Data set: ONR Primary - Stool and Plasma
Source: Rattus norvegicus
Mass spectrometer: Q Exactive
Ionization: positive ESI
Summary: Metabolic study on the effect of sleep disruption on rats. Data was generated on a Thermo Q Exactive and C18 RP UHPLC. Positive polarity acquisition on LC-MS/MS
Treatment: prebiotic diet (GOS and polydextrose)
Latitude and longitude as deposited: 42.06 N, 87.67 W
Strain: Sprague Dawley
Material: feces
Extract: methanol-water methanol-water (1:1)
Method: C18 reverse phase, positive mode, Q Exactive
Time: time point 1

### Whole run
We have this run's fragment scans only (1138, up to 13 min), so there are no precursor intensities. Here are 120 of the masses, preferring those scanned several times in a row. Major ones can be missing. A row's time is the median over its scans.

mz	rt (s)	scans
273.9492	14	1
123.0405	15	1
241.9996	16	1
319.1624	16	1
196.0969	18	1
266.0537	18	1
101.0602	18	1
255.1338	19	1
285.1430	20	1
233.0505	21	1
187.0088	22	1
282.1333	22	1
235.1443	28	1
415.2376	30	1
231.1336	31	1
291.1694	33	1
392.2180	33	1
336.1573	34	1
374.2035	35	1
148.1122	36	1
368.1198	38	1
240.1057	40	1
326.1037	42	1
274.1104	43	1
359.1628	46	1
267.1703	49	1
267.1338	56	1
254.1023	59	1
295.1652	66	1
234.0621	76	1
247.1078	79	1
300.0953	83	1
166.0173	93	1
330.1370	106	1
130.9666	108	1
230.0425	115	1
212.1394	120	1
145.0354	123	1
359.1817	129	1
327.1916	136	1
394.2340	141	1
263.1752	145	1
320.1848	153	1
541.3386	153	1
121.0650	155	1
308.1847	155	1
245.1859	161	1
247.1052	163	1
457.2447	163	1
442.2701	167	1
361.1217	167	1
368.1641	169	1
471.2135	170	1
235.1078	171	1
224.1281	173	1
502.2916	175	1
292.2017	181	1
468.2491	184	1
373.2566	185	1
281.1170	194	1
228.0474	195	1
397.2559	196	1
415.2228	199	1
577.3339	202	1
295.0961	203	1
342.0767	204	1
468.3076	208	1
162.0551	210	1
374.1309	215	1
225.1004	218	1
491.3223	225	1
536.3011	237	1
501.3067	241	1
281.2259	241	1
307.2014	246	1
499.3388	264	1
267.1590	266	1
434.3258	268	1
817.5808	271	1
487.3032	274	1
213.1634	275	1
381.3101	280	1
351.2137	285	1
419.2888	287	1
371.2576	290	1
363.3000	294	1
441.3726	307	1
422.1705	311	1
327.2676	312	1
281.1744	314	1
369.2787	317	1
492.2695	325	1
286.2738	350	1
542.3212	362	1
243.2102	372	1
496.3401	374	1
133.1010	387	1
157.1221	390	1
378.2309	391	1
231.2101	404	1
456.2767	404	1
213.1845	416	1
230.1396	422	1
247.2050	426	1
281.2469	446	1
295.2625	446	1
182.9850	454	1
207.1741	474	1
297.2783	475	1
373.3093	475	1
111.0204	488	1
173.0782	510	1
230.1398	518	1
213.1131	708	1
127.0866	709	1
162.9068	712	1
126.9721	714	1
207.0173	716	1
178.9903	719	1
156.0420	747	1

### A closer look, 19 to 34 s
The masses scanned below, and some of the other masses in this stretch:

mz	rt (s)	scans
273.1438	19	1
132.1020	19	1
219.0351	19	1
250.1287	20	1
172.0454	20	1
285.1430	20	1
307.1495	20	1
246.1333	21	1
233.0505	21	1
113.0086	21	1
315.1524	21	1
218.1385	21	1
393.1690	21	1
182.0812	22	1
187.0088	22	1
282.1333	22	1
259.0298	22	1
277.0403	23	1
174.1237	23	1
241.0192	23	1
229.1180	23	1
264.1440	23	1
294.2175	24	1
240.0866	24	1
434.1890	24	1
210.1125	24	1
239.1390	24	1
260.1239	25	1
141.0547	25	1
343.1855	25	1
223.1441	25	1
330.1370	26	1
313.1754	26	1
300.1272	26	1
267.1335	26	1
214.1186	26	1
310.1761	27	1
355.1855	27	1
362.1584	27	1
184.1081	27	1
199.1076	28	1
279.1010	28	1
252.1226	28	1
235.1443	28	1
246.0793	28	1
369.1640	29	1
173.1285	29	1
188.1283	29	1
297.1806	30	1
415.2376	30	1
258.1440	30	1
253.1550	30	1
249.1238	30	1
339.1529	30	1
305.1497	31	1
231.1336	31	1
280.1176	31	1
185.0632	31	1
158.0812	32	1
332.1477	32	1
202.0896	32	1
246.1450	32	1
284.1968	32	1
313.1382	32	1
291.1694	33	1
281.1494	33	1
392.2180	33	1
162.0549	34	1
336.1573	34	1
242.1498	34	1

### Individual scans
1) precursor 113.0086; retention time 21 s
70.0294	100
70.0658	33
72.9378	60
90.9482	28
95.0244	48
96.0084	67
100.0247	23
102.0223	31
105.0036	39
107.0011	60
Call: Formula: undetermined. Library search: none.

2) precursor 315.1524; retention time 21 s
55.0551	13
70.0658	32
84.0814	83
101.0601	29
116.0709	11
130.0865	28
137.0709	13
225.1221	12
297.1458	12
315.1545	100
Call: Tentative composition C14H23N2O6+.
Fragment ions:
  m/z 55.0551 C4H7+
  m/z 70.0658 C4H8N+
  m/z 84.0814 C5H10N+
  m/z 101.0601 C5H9O2+
  m/z 116.0709 C5H10NO2+ (loss of C9H13NO4)
  m/z 130.0865 C6H12NO2+ (loss of C8H11NO4)
  m/z 137.0709 C7H9N2O+ (loss of C7H14O5)
  m/z 297.1458 C14H21N2O5+ (loss of H2O)
  m/z 315.1545 C14H23N2O6+ precursor

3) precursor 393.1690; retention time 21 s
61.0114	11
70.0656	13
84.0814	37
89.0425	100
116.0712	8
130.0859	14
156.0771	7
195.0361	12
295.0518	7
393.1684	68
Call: Low-mass fragments fit 156.0771 C6H10N3O2+, 116.0712 C5H10NO2+, 84.0814 C5H10N+, 70.0656 C4H8N+. Formula: undetermined. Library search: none.

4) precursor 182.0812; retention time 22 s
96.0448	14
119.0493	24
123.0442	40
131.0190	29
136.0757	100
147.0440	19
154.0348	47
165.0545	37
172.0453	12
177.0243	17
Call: [M+H]+ of C9H11NO3, probably Tyrosine, NC(Cc1ccc(O)cc1)C(=O)O. Class: Carboxylic acids and derivatives.
Chance of each structure for C9H11NO3 [M+H]+:
  81% Tyrosine, NC(Cc1ccc(O)cc1)C(=O)O
  19% something else
Fragment ions:
  m/z 96.0448 C5H6NO+ (loss of C4H6O2)
  m/z 119.0493 C8H7O+ (loss of CH5NO2)
  m/z 123.0442 C7H7O2+ (loss of C2H5NO)
  m/z 136.0757 C8H10NO+ tyrosine immonium
  m/z 147.0440 C9H7O2+ (loss of H2O + NH3)
  m/z 165.0545 C9H9O3+ (loss of NH3)

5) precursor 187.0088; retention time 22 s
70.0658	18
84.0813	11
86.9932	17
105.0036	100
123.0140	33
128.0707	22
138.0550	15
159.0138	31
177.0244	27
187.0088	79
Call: Mass differences fit CO to 159.0138. Formula: undetermined. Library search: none.

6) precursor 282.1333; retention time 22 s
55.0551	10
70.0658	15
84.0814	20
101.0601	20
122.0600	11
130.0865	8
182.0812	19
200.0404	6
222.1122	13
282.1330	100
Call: Tentative composition C14H20NO5+. This scan alone may not settle the call.
Fragment ions:
  m/z 55.0551 C4H7+
  m/z 70.0658 C4H8N+
  m/z 84.0814 C5H10N+ (loss of C9H10O5)
  m/z 101.0601 C5H9O2+ (loss of C9H11NO3)
  m/z 122.0600 C7H8NO+ (loss of C7H12O4)
  m/z 130.0865 C6H12NO2+ (loss of C8H8O3)
  m/z 182.0812 C9H12NO3+ (loss of C5H8O2)
  m/z 222.1122 C12H16NO3+ (loss of C2H4O2)
  m/z 282.1330 C14H20NO5+ precursor

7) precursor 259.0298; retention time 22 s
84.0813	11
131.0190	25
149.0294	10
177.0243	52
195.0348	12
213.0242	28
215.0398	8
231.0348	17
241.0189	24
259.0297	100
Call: Mass differences fit H2O to 241.0189, CO to 231.0348, CO2 to 215.0398, CH2O2 to 213.0242. Formula: undetermined. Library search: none.

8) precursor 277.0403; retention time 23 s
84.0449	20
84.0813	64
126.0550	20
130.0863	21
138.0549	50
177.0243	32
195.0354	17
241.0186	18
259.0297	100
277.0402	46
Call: Mass differences fit H2O to 259.0297. Candidate ion formulas, none certain: C10H14ClN2O3S+, score 0.51. Top candidate: [M+H]+ of C10H13ClN2O3S. If C10H14ClN2O3S+: assigned product ions: 259.0297 C10H12ClN2O2S+, 195.0354 C6H12ClN2OS+, 177.0243 C6H10ClN2S+, 138.0549 C7H8NO2+, 130.0863 C6H12NO2+, 126.0550 C6H8NO2+, 84.0813 C5H10N+, 84.0449 C4H6NO+. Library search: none.

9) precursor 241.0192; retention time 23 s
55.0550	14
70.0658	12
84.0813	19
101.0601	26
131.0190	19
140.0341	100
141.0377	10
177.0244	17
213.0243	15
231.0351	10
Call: Mass differences fit CO to 213.0243. Low-mass fragments fit 55.0550 C4H7+. Formula: undetermined. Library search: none.

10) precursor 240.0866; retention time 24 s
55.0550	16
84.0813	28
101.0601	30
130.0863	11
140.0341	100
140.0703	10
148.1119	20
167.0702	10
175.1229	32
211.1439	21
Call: C11H14NO5+; most likely C11H13NO5 as [M+H]+. No structure assigned.
Fragment ions:
  m/z 55.0550 C4H7+ (loss of C7H7NO5)
  m/z 84.0813 C5H10N+ (loss of C6H4O5)
  m/z 101.0601 C5H9O2+ (loss of C6H5NO3)
  m/z 140.0341 C6H6NO3+ (loss of C5H8O2)
  m/z 140.0703 C7H10NO2+ (loss of C4H4O3)
  m/z 167.0702 C9H11O3+ (loss of C2H3NO2)

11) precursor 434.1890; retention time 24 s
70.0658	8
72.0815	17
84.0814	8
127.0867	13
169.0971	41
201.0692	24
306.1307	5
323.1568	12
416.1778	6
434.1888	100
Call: C17H32N5O4S2+; most likely C17H31N5O4S2 as [M+H]+. No structure assigned. Class: Carboxylic acids and derivatives.
Fragment ions:
  m/z 70.0658 C4H8N+
  m/z 72.0815 C4H10N+
  m/z 84.0814 C5H10N+
  m/z 127.0867 C6H11N2O+
  m/z 169.0971 C8H13N2O2+
  m/z 201.0692 C8H13N2O2S+
  m/z 306.1307 C12H24N3O2S2+ (loss of C5H8N2O2)
  m/z 323.1568 C12H27N4O2S2+ (loss of C5H5NO2)
  m/z 416.1778 C17H30N5O3S2+ (loss of H2O)
  m/z 434.1888 C17H32N5O4S2+ precursor

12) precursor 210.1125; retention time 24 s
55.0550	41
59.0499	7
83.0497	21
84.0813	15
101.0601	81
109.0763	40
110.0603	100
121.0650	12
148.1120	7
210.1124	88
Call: Ion formula C11H16NO3+; adduct and structure open.
Chance of each structure for C11H15NO3 [M+H]+:
  6% 5-(4-methyl-2-oxo-1-pyridinyl)pentanoic acid, Cc1ccn(CCCCC(=O)O)c(=O)c1
  4% 5-(3-methyl-2-oxo-1-pyridinyl)pentanoic acid, Cc1cccn(CCCCC(=O)O)c1=O
  90% something else
Fragment ions:
  m/z 55.0550 C4H7+ (loss of C7H9NO3)
  m/z 59.0499 C3H7O+ (loss of C8H9NO2)
  m/z 83.0497 C5H7O+ (loss of C6H9NO2)
  m/z 84.0813 C5H10N+ (loss of C6H6O3)
  m/z 101.0601 C5H9O2+ (loss of C6H7NO)
  m/z 110.0603 C6H8NO+ (loss of C5H8O2)
  m/z 121.0650 C8H9O+ (loss of C3H7NO2)
  m/z 148.1120 C10H14N+ (loss of CH2O3)
  m/z 210.1124 C11H16NO3+ precursor

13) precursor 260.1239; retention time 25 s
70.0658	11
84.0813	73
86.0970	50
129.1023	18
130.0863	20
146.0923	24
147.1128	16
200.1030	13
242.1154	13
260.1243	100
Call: C10H18N3O5+; most likely C10H17N3O5 as [M+H]+. No structure assigned. Class: Carboxylic acids and derivatives.
Fragment ions:
  m/z 70.0658 C4H8N+ (loss of C6H10N2O5)
  m/z 84.0813 C5H10N+ (loss of C5H8N2O5)
  m/z 86.0970 C5H12N+ (loss of C5H6N2O5)
  m/z 129.1023 C6H13N2O+ (loss of C4H5NO4)
  m/z 130.0863 C6H12NO2+ (loss of C4H6N2O3)
  m/z 146.0923 C5H12N3O2+ (loss of C5H6O3)
  m/z 147.1128 C6H15N2O2+ (loss of C4H3NO3)
  m/z 200.1030 C8H14N3O3+ (loss of C2H4O2)
  m/z 260.1243 C10H18N3O5+ precursor

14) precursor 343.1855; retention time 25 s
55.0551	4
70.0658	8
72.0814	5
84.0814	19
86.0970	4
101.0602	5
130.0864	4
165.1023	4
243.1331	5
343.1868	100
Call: Tentative composition C16H27N2O6+. Another ion of the same compound would help confirm this.
Fragment ions:
  m/z 55.0551 C4H7+
  m/z 70.0658 C4H8N+
  m/z 72.0814 C4H10N+
  m/z 84.0814 C5H10N+
  m/z 86.0970 C5H12N+
  m/z 101.0602 C5H9O2+
  m/z 130.0864 C6H12NO2+
  m/z 165.1023 C9H13N2O+ (loss of C7H14O5)
  m/z 343.1868 C16H27N2O6+ precursor

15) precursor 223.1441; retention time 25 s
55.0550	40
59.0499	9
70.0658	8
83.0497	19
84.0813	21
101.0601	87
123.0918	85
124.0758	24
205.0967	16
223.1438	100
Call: Tentative composition C12H19N2O2+. This scan alone may not settle the call.
Fragment ions:
  m/z 55.0550 C4H7+ (loss of C8H12N2O2)
  m/z 59.0499 C3H7O+ (loss of C9H12N2O)
  m/z 70.0658 C4H8N+ (loss of C8H11NO2)
  m/z 83.0497 C5H7O+ (loss of C7H12N2O)
  m/z 84.0813 C5H10N+ (loss of C7H9NO2)
  m/z 101.0601 C5H9O2+ (loss of C7H10N2)
  m/z 123.0918 C7H11N2+ (loss of C5H8O2)
  m/z 124.0758 C7H10NO+ (loss of C5H9NO)
  m/z 223.1438 C12H19N2O2+ precursor

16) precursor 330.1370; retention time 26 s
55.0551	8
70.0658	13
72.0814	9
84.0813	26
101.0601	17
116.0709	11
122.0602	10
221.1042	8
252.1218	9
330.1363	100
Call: Candidate ion formulas, none certain: C15H24NO5S+, score 0.73. Top candidate: [M+H]+ of C15H23NO5S. If C15H24NO5S+: fragment formulas: 122.0602 C7H8NO+, 116.0709 C5H10NO2+, 101.0601 C5H9O2+, 84.0813 C5H10N+, 72.0814 C4H10N+, 70.0658 C4H8N+, 55.0551 C4H7+. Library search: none.

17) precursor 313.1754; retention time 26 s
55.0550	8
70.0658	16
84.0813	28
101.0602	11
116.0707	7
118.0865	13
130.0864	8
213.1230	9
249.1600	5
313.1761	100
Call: Tentative composition C15H25N2O5+.
Fragment ions:
  m/z 55.0550 C4H7+
  m/z 70.0658 C4H8N+
  m/z 84.0813 C5H10N+
  m/z 101.0602 C5H9O2+
  m/z 116.0707 C5H10NO2+ (loss of C10H15NO3)
  m/z 118.0865 C5H12NO2+ (loss of C10H13NO3)
  m/z 130.0864 C6H12NO2+ (loss of C9H13NO3)
  m/z 213.1230 C10H17N2O3+ (loss of C5H8O2)
  m/z 249.1600 C14H21N2O2+ (loss of CH2O2 + H2O)
  m/z 313.1761 C15H25N2O5+ precursor

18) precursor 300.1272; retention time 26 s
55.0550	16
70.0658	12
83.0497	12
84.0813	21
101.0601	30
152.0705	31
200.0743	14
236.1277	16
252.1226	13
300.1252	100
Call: Low-mass fragments fit 101.0601 C5H9O2+, 84.0813 C5H10N+, 83.0497 C5H7O+, 70.0658 C4H8N+, 55.0550 C4H7+. Candidate ion formulas, none certain: C14H22NO4S+, score 0.11. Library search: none.

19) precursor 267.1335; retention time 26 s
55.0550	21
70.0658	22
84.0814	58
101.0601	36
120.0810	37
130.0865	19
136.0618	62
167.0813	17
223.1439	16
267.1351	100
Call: Tentative composition C13H19N2O4+. This scan alone may not settle the call.
Fragment ions:
  m/z 55.0550 C4H7+
  m/z 70.0658 C4H8N+ (loss of C9H11NO4)
  m/z 84.0814 C5H10N+ (loss of C8H9NO4)
  m/z 101.0601 C5H9O2+ (loss of C8H10N2O2)
  m/z 120.0810 C8H10N+ (loss of C5H9NO4)
  m/z 130.0865 C6H12NO2+ (loss of C7H7NO2)
  m/z 167.0813 C8H11N2O2+ (loss of C5H8O2)
  m/z 223.1439 C12H19N2O2+ (loss of CO2)
  m/z 267.1351 C13H19N2O4+ precursor

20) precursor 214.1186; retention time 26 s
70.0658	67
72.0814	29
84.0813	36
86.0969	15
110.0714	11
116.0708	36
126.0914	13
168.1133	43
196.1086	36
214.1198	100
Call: C9H16N3O3+; most likely C9H15N3O3 as [M+H]+. No structure assigned. Class: Carboxylic acids and derivatives.
Chance of each structure for C9H15N3O3 [M+H]+:
  10% CC(C)C(NC(=O)C=CC(=N)N)C(=O)O (in silico)
  90% something else
Fragment ions:
  m/z 70.0658 C4H8N+ (loss of C5H8N2O3)
  m/z 72.0814 C4H10N+ (loss of C5H6N2O3)
  m/z 84.0813 C5H10N+ (loss of C4H6N2O3)
  m/z 86.0969 C5H12N+ (loss of C4H4N2O3)
  m/z 110.0714 C5H8N3+ (loss of C4H8O3)
  m/z 116.0708 C5H10NO2+ (loss of C4H6N2O)
  m/z 126.0914 C7H12NO+ (loss of C2H4N2O2)
  m/z 168.1133 C8H14N3O+ (loss of CH2O2)
  m/z 196.1086 C9H14N3O2+ (loss of H2O)
  m/z 214.1198 C9H16N3O3+ precursor

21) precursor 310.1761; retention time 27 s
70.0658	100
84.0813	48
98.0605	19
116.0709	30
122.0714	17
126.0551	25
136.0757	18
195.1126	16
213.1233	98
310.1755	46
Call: [M+H]+ of C15H23N3O4; a weak lead is Pro-Pro-Pro, O=C(O)C1CCCN1C(=O)C1CCCN1C(=O)C1CCCN1 or something close to it. Class: Polypeptides.
Fragment ions:
  m/z 70.0658 C4H8N+
  m/z 84.0813 C5H10N+
  m/z 98.0605 C5H8NO+
  m/z 116.0709 C5H10NO2+ (loss of C10H14N2O2)
  m/z 122.0714 C6H8N3+ (loss of C9H16O4)
  m/z 126.0551 C6H8NO2+ (loss of C9H16N2O2)
  m/z 136.0757 C8H10NO+ (loss of C7H14N2O3)
  m/z 195.1126 C10H15N2O2+ (loss of C5H9NO2)
  m/z 213.1233 C10H17N2O3+ (loss of C5H7NO)
  m/z 310.1755 C15H24N3O4+ precursor

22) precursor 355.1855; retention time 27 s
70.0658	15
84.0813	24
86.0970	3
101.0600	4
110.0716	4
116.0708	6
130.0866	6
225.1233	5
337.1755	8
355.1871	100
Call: C17H27N2O6+; most likely C17H26N2O6 as [M+H]+. No structure assigned. Class: Carboxylic acids and derivatives.
Fragment ions:
  m/z 70.0658 C4H8N+
  m/z 84.0813 C5H10N+
  m/z 86.0970 C5H12N+
  m/z 101.0600 C5H9O2+
  m/z 116.0708 C5H10NO2+
  m/z 130.0866 C6H12NO2+
  m/z 225.1233 C11H17N2O3+ (loss of C6H10O3)
  m/z 337.1755 C17H25N2O5+ (loss of H2O)
  m/z 355.1871 C17H27N2O6+ precursor

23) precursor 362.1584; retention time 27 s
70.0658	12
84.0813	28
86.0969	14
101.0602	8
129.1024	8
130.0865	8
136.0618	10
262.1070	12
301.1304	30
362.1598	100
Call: Tentative composition C19H24NO6+. This scan alone may not settle the call.
Fragment ions:
  m/z 70.0658 C4H8N+
  m/z 84.0813 C5H10N+
  m/z 86.0969 C5H12N+
  m/z 101.0602 C5H9O2+
  m/z 130.0865 C6H12NO2+
  m/z 262.1070 C14H16NO4+ (loss of C5H8O2)
  m/z 301.1304 C17H19NO4+•
  m/z 362.1598 C19H24NO6+ precursor

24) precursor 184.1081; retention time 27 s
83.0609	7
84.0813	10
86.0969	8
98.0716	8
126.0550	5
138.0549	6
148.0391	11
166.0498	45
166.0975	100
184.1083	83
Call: C8H14N3O2+; most likely C8H13N3O2 as [M+H]+. No structure assigned.
Fragment ions:
  m/z 83.0609 C4H7N2+ (loss of C4H7NO2)
  m/z 84.0813 C5H10N+ (loss of C3H4N2O2)
  m/z 86.0969 C5H12N+ (loss of C3H2N2O2)
  m/z 98.0716 C4H8N3+ (loss of C4H6O2)
  m/z 126.0550 C6H8NO2+ (loss of C2H6N2)
  m/z 138.0549 C7H8NO2+ (loss of CH6N2)
  m/z 166.0975 C8H12N3O+ (loss of H2O)
  m/z 184.1083 C8H14N3O2+ precursor

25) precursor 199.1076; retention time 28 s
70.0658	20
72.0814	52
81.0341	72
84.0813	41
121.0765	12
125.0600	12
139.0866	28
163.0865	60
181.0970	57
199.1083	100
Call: Ion formula C9H15N2O3+; adduct and structure open.
Fragment ions:
  m/z 70.0658 C4H8N+ (loss of C5H7NO3)
  m/z 72.0814 C4H10N+ (loss of C5H5NO3)
  m/z 81.0341 C5H5O+ (loss of C4H10N2O2)
  m/z 84.0813 C5H10N+ (loss of C4H5NO3)
  m/z 121.0765 C7H9N2+ (loss of C2H6O3)
  m/z 125.0600 C7H9O2+ (loss of C2H6N2O)
  m/z 139.0866 C7H11N2O+ (loss of C2H4O2)
  m/z 163.0865 C9H11N2O+ (loss of 2 H2O)
  m/z 181.0970 C9H13N2O2+ (loss of H2O)
  m/z 199.1083 C9H15N2O3+ precursor

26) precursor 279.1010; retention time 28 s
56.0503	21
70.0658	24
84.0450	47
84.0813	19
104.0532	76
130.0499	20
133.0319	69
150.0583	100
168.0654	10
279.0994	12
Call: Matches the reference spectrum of gamma-Glutamylmethionine. Formula C10H18N2O5S, ion [M+H]+, structure CSCCC(NC(=O)CCC(N)C(=O)O)C(=O)O. Class: Organic acids and derivatives > Carboxylic acids and derivatives.
Fragment ions:
  m/z 56.0503 C3H6N+
  m/z 84.0450 C4H6NO+ (loss of C6H13NO4S)
  m/z 104.0532 C4H10NS+ (loss of C6H9NO5)
  m/z 130.0499 C5H8NO3+ from *C(=O)CCC(N)C(=O)O
  m/z 133.0319 C5H9O2S+ from *C(CCSC)C(=O)O
  m/z 150.0583 C5H12NO2S+ from *NC(CCSC)C(=O)O
  m/z 168.0654 C8H10NO3+
  m/z 279.0994 C10H19N2O5S+ precursor

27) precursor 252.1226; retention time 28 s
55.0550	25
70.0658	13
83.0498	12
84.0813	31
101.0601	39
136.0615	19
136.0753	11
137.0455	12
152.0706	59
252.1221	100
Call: Ion formula C13H18NO4+; adduct and structure open.
Fragment ions:
  m/z 55.0550 C4H7+ (loss of C9H11NO4)
  m/z 70.0658 C4H8N+ (loss of C9H10O4)
  m/z 83.0498 C5H7O+ (loss of C8H11NO3)
  m/z 84.0813 C5H10N+ (loss of C8H8O4)
  m/z 101.0601 C5H9O2+ (loss of C8H9NO2)
  m/z 136.0615 C4H10NO4+ (loss of C9H8)
  m/z 136.0753 C8H10NO+ (loss of C5H8O3)
  m/z 152.0706 C8H10NO2+ (loss of C5H8O2)
  m/z 252.1221 C13H18NO4+ precursor

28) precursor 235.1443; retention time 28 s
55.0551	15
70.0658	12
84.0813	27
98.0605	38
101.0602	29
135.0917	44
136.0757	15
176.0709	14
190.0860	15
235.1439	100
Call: Tentative composition C13H19N2O2+. Another ion of the same compound would help confirm this.
Fragment ions:
  m/z 55.0551 C4H7+ (loss of C9H12N2O2)
  m/z 70.0658 C4H8N+ (loss of C9H11NO2)
  m/z 84.0813 C5H10N+ (loss of C8H9NO2)
  m/z 98.0605 C5H8NO+ (loss of C8H11NO)
  m/z 101.0602 C5H9O2+ (loss of C8H10N2)
  m/z 135.0917 C8H11N2+ (loss of C5H8O2)
  m/z 136.0757 C8H10NO+ (loss of C5H9NO)
  m/z 176.0709 C10H10NO2+ (loss of C3H9N)
  m/z 190.0860 C11H12NO2+ (loss of C2H7N)
  m/z 235.1439 C13H19N2O2+ precursor

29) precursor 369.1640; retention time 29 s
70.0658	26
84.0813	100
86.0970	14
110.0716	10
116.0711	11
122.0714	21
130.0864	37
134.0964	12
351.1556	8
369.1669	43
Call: Candidate ion formulas, none certain: C17H25N2O7+, score 0.51. Top candidate: [M+H]+ of C17H24N2O7. If C17H25N2O7+: assigned ions: 351.1556 C17H23N2O6+, 134.0964 C9H12N+, 130.0864 C6H12NO2+, 116.0711 C5H10NO2+, 86.0970 C5H12N+, 84.0813 C5H10N+, 70.0658 C4H8N+. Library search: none.

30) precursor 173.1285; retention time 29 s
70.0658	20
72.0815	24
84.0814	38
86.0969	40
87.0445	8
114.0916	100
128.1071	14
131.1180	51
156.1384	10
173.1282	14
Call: C8H17N2O2+; most likely C8H16N2O2 as [M+H]+. No structure assigned.
Chance of each structure for C8H16N2O2 [M+H]+:
  12% CC(=O)C(=O)NCCCCCN (in silico)
  11% N-(4-acetamidobutyl)acetamide, CC(=O)NCCCCNC(C)=O
  4% N-(4-aminobutyl)-3-oxobutanamide, CC(=O)CC(=O)NCCCCN
  3% CCC(=O)C(=O)NCCCCN (in silico)
  70% something else
Fragment ions:
  m/z 70.0658 C4H8N+ (loss of C4H9NO2)
  m/z 72.0815 C4H10N+ (loss of C4H7NO2)
  m/z 84.0814 C5H10N+ (loss of C3H7NO2)
  m/z 86.0969 C5H12N+ (loss of C3H5NO2)
  m/z 87.0445 C4H7O2+ (loss of C4H10N2)
  m/z 114.0916 C6H12NO+ (loss of C2H5NO)
  m/z 128.1071 C7H14NO+ (loss of CH3NO)
  m/z 131.1180 C6H15N2O+ (loss of C2H2O)
  m/z 173.1282 C8H17N2O2+ precursor

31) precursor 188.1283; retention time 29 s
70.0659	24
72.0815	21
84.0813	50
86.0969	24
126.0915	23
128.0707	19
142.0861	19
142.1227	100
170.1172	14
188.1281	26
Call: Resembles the [M+H]+ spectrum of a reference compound (CCC=CC(=O)NC(C(=O)O)C(C)C, m/z 200.1281); the precursor differs by -C. Likely C9H17NO3, observed as [M+H]+. The formula is firmer than the structure.
Fragment ions:
  m/z 70.0659 C4H8N+ (loss of C5H10O3)
  m/z 72.0815 C4H10N+ (loss of C5H8O3)
  m/z 84.0813 C5H10N+ (loss of C4H8O3)
  m/z 86.0969 C5H12N+ (loss of C4H6O3)
  m/z 126.0915 C7H12NO+ (loss of C2H6O2)
  m/z 128.0707 C6H10NO2+ (loss of C3H8O)
  m/z 142.0861 C7H12NO2+ (loss of C2H6O)
  m/z 142.1227 C8H16NO+ (loss of CH2O2)
  m/z 170.1172 C9H16NO2+ (loss of H2O)
  m/z 188.1281 C9H18NO3+ precursor

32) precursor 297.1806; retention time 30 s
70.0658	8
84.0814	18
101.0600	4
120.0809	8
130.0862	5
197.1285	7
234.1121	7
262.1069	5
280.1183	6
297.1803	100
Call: Tentative composition C15H25N2O4+.
Fragment ions:
  m/z 70.0658 C4H8N+
  m/z 84.0814 C5H10N+
  m/z 101.0600 C5H9O2+ (loss of C10H16N2O2)
  m/z 120.0809 C8H10N+ (loss of C7H15NO4)
  m/z 130.0862 C6H12NO2+ (loss of C9H13NO2)
  m/z 197.1285 C10H17N2O2+ (loss of C5H8O2)
  m/z 234.1121 C13H16NO3+
  m/z 297.1803 C15H25N2O4+ precursor

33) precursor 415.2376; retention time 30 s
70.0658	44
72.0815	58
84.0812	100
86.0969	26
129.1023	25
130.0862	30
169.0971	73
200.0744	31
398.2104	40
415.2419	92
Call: Candidate ion formulas, none certain: C27H31N2O2+, score 0.62; C19H35N4O4S+, score 0.38. If C27H31N2O2+: assigned product ions: 398.2104 C27H28NO2+, 169.0971 C8H13N2O2+, 130.0862 C6H12NO2+, 129.1023 C6H13N2O+, 86.0969 C5H12N+, 84.0812 C5H10N+, 72.0815 C4H10N+, 70.0658 C4H8N+. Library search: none.

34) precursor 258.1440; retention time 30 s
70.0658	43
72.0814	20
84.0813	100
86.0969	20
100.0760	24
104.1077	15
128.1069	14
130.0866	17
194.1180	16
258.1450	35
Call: Tentative composition C11H20N3O4+. Another ion of the same compound would help confirm this.
Fragment ions:
  m/z 70.0658 C4H8N+ (loss of C7H12N2O4)
  m/z 72.0814 C4H10N+ (loss of C7H10N2O4)
  m/z 84.0813 C5H10N+ (loss of C6H10N2O4)
  m/z 86.0969 C5H12N+ (loss of C6H8N2O4)
  m/z 100.0760 C5H10NO+ (loss of C6H10N2O3)
  m/z 104.1077 C5H14NO+ (loss of C6H6N2O3)
  m/z 128.1069 C7H14NO+ (loss of C4H6N2O3)
  m/z 130.0866 C6H12NO2+ (loss of C5H8N2O2)
  m/z 258.1450 C11H20N3O4+ precursor

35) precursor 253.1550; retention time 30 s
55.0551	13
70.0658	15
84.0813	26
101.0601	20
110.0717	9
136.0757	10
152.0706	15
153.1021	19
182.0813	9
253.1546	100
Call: C13H21N2O3+; most likely C13H20N2O3 as [M+H]+. No structure assigned. This scan alone may not settle the call.
Chance of each structure for C13H20N2O3 [M+H]+:
  22% NCCCCNC(Cc1ccc(O)cc1)C(=O)O
  6% N-(4-aminobutyl)-3-(3,4-dihydroxyphenyl)propanimidic acid, NCCCCNC(=O)CCc1ccc(O)c(O)c1
  3% NCCCCNC(=O)C(O)Cc1ccc(O)cc1 (in silico)
  69% something else
Fragment ions:
  m/z 55.0551 C4H7+ (loss of C9H14N2O3)
  m/z 70.0658 C4H8N+ (loss of C9H13NO3)
  m/z 84.0813 C5H10N+ (loss of C8H11NO3)
  m/z 101.0601 C5H9O2+ (loss of C8H12N2O)
  m/z 136.0757 C8H10NO+ (loss of C5H11NO2)
  m/z 152.0706 C8H10NO2+ (loss of C5H11NO)
  m/z 153.1021 C8H13N2O+ (loss of C5H8O2)
  m/z 182.0813 C9H12NO3+ (loss of C4H9N)
  m/z 253.1546 C13H21N2O3+ precursor

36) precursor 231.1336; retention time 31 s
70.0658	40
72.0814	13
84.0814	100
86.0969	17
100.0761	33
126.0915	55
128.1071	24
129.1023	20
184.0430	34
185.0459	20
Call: C10H19N2O4+; most likely C10H18N2O4 as [M+H]+. No structure assigned. Class: Carboxylic acids and derivatives.
Chance of each structure for C10H18N2O4 [M+H]+:
  36% N,N'-Diacetyl-lysine, CC(=O)NCCCCC(NC(C)=O)C(=O)O
  64% something else
Fragment ions:
  m/z 70.0658 C4H8N+ (loss of C6H11NO4)
  m/z 72.0814 C4H10N+ (loss of C6H9NO4)
  m/z 84.0814 C5H10N+ (loss of C5H9NO4)
  m/z 86.0969 C5H12N+ (loss of C5H7NO4)
  m/z 100.0761 C5H10NO+ (loss of C5H9NO3)
  m/z 126.0915 C7H12NO+ (loss of C3H7NO3)
  m/z 128.1071 C7H14NO+ (loss of C3H5NO3)
  m/z 129.1023 C6H13N2O+ (loss of C4H6O3)

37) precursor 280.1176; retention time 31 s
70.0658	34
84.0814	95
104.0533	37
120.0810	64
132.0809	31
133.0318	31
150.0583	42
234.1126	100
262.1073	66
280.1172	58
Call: Ion formula C14H18NO5+; adduct and structure open. Class: Carboxylic acids and derivatives.
Fragment ions:
  m/z 70.0658 C4H8N+
  m/z 84.0814 C5H10N+ (loss of C9H8O5)
  m/z 120.0810 C8H10N+ (loss of C6H8O5)
  m/z 132.0809 C9H10N+ (loss of C5H8O5)
  m/z 234.1126 C13H16NO3+ (loss of CH2O2)
  m/z 262.1073 C14H16NO4+ (loss of H2O)
  m/z 280.1172 C14H18NO5+ precursor

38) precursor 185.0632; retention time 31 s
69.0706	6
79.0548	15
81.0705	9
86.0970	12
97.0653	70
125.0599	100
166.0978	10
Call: Low-mass fragments fit 125.0599 C7H9O2+, 97.0653 C6H9O+, 81.0705 C6H9+, 79.0548 C6H7+, 69.0706 C5H9+. Formula: undetermined. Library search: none.

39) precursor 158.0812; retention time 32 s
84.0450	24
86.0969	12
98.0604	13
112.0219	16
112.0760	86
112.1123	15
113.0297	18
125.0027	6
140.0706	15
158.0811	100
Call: Ion formula C7H12NO3+; adduct and structure open. Class: Carboxylic acids and derivatives.
Chance of each structure:
  10% 2-(ethylamino)pentanedioic acid, CCNC(CCC(=O)O)C(=O)O as [M+H-H2O]+
  6% 1-ethyl-5-oxopyrrolidine-2-carboxylic acid, CCN1C(=O)CCC1C(=O)O as [M+H]+
  84% something else
Fragment ions:
  m/z 84.0450 C4H6NO+ (loss of C3H6O2)
  m/z 86.0969 C5H12N+ (loss of C2O3)
  m/z 98.0604 C5H8NO+ (loss of C2H4O2)
  m/z 112.0760 C6H10NO+ (loss of CH2O2)
  m/z 140.0706 C7H10NO2+ (loss of H2O)
  m/z 158.0811 C7H12NO3+ precursor

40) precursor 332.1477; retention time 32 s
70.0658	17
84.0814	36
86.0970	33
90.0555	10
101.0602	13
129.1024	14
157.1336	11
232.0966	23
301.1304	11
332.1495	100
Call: Tentative composition C18H22NO5+. This scan alone may not settle the call.
Fragment ions:
  m/z 70.0658 C4H8N+
  m/z 84.0814 C5H10N+
  m/z 86.0970 C5H12N+
  m/z 90.0555 C3H8NO2+
  m/z 101.0602 C5H9O2+
  m/z 232.0966 C13H14NO3+ (loss of C5H8O2)
  m/z 301.1304 C17H19NO4+•
  m/z 332.1495 C18H22NO5+ precursor

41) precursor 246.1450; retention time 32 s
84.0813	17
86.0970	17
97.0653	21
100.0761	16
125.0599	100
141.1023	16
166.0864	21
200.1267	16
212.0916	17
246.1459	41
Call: C10H20N3O4+; most likely C10H19N3O4 as [M+H]+. No structure assigned. Class: Carboxylic acids and derivatives.
Fragment ions:
  m/z 84.0813 C5H10N+ (loss of C5H10N2O4)
  m/z 86.0970 C5H12N+ (loss of C5H8N2O4)
  m/z 97.0653 C6H9O+ (loss of C4H11N3O3)
  m/z 100.0761 C5H10NO+ (loss of C5H10N2O3)
  m/z 125.0599 C7H9O2+ (loss of C3H11N3O2)
  m/z 141.1023 C7H13N2O+ (loss of C3H7NO3)
  m/z 166.0864 C9H12NO2+
  m/z 246.1459 C10H20N3O4+ precursor

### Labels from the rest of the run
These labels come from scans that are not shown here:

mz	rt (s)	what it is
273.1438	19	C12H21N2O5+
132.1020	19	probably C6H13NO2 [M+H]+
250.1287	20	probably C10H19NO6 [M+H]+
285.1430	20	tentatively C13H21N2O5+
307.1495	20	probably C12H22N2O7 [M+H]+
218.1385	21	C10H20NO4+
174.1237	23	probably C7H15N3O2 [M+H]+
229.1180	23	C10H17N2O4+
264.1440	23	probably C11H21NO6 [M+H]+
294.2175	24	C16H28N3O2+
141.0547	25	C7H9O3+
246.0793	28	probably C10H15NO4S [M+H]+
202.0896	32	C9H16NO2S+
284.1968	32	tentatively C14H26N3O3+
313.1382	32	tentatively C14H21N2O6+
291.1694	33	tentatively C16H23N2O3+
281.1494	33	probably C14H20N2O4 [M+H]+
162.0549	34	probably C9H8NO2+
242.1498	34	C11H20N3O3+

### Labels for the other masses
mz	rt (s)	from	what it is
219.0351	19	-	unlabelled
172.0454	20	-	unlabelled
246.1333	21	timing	probably [M+H-H2O]+ of the molecule that gives 264.1440 (C11H21NO6)
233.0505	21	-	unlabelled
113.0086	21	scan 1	unlabelled
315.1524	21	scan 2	tentatively C14H23N2O6+
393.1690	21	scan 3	unlabelled
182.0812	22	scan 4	likely Tyrosine, C9H11NO3 [M+H]+
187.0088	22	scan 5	unlabelled
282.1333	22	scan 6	tentatively C14H20NO5+
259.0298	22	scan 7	unlabelled
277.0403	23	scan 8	unlabelled
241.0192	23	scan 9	unlabelled
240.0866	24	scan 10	probably C11H13NO5 [M+H]+
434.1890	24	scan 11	probably C17H31N5O4S2 [M+H]+
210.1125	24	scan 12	C11H16NO3+
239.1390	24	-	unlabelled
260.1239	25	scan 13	probably C10H17N3O5 [M+H]+
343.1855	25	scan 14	tentatively C16H27N2O6+
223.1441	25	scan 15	tentatively C12H19N2O2+
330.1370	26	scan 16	unlabelled
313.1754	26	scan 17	tentatively C15H25N2O5+
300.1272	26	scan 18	unlabelled
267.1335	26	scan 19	tentatively C13H19N2O4+
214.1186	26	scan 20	probably C9H15N3O3 [M+H]+
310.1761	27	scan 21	tentatively Pro-Pro-Pro or an isomer, C15H23N3O4 [M+H]+
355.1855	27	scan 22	probably C17H26N2O6 [M+H]+
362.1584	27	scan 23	tentatively C19H24NO6+
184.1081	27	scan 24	probably C8H13N3O2 [M+H]+
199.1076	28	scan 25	C9H15N2O3+
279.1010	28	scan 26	putatively gamma-Glutamylmethionine, C10H18N2O5S [M+H]+
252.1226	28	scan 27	C13H18NO4+
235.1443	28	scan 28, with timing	probably [M+H-H2O]+ of the molecule that gives 253.1550 (C13H20N2O3)
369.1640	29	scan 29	unlabelled
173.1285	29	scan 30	probably C8H16N2O2 [M+H]+
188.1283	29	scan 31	probably C9H17NO3 [M+H]+
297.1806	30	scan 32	tentatively C15H25N2O4+
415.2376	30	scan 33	unlabelled
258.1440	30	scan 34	tentatively C11H20N3O4+
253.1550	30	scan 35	probably C13H20N2O3 [M+H]+
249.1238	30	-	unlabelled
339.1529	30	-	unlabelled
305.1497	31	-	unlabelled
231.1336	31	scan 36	probably C10H18N2O4 [M+H]+
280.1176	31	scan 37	C14H18NO5+
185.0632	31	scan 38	unlabelled
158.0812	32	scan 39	C7H12NO3+
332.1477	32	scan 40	tentatively C18H22NO5+
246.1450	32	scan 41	probably C10H19N3O4 [M+H]+
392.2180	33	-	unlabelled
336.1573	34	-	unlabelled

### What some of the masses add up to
- At 23 s, 2 masses probably come from one molecule, C11H21NO6: 264.1440 [M+H]+ and 246.1333 [M+H-H2O]+.
- At 30 s, 2 masses probably come from one molecule, C13H20N2O3: 253.1550 [M+H]+ and 235.1443 [M+H-H2O]+.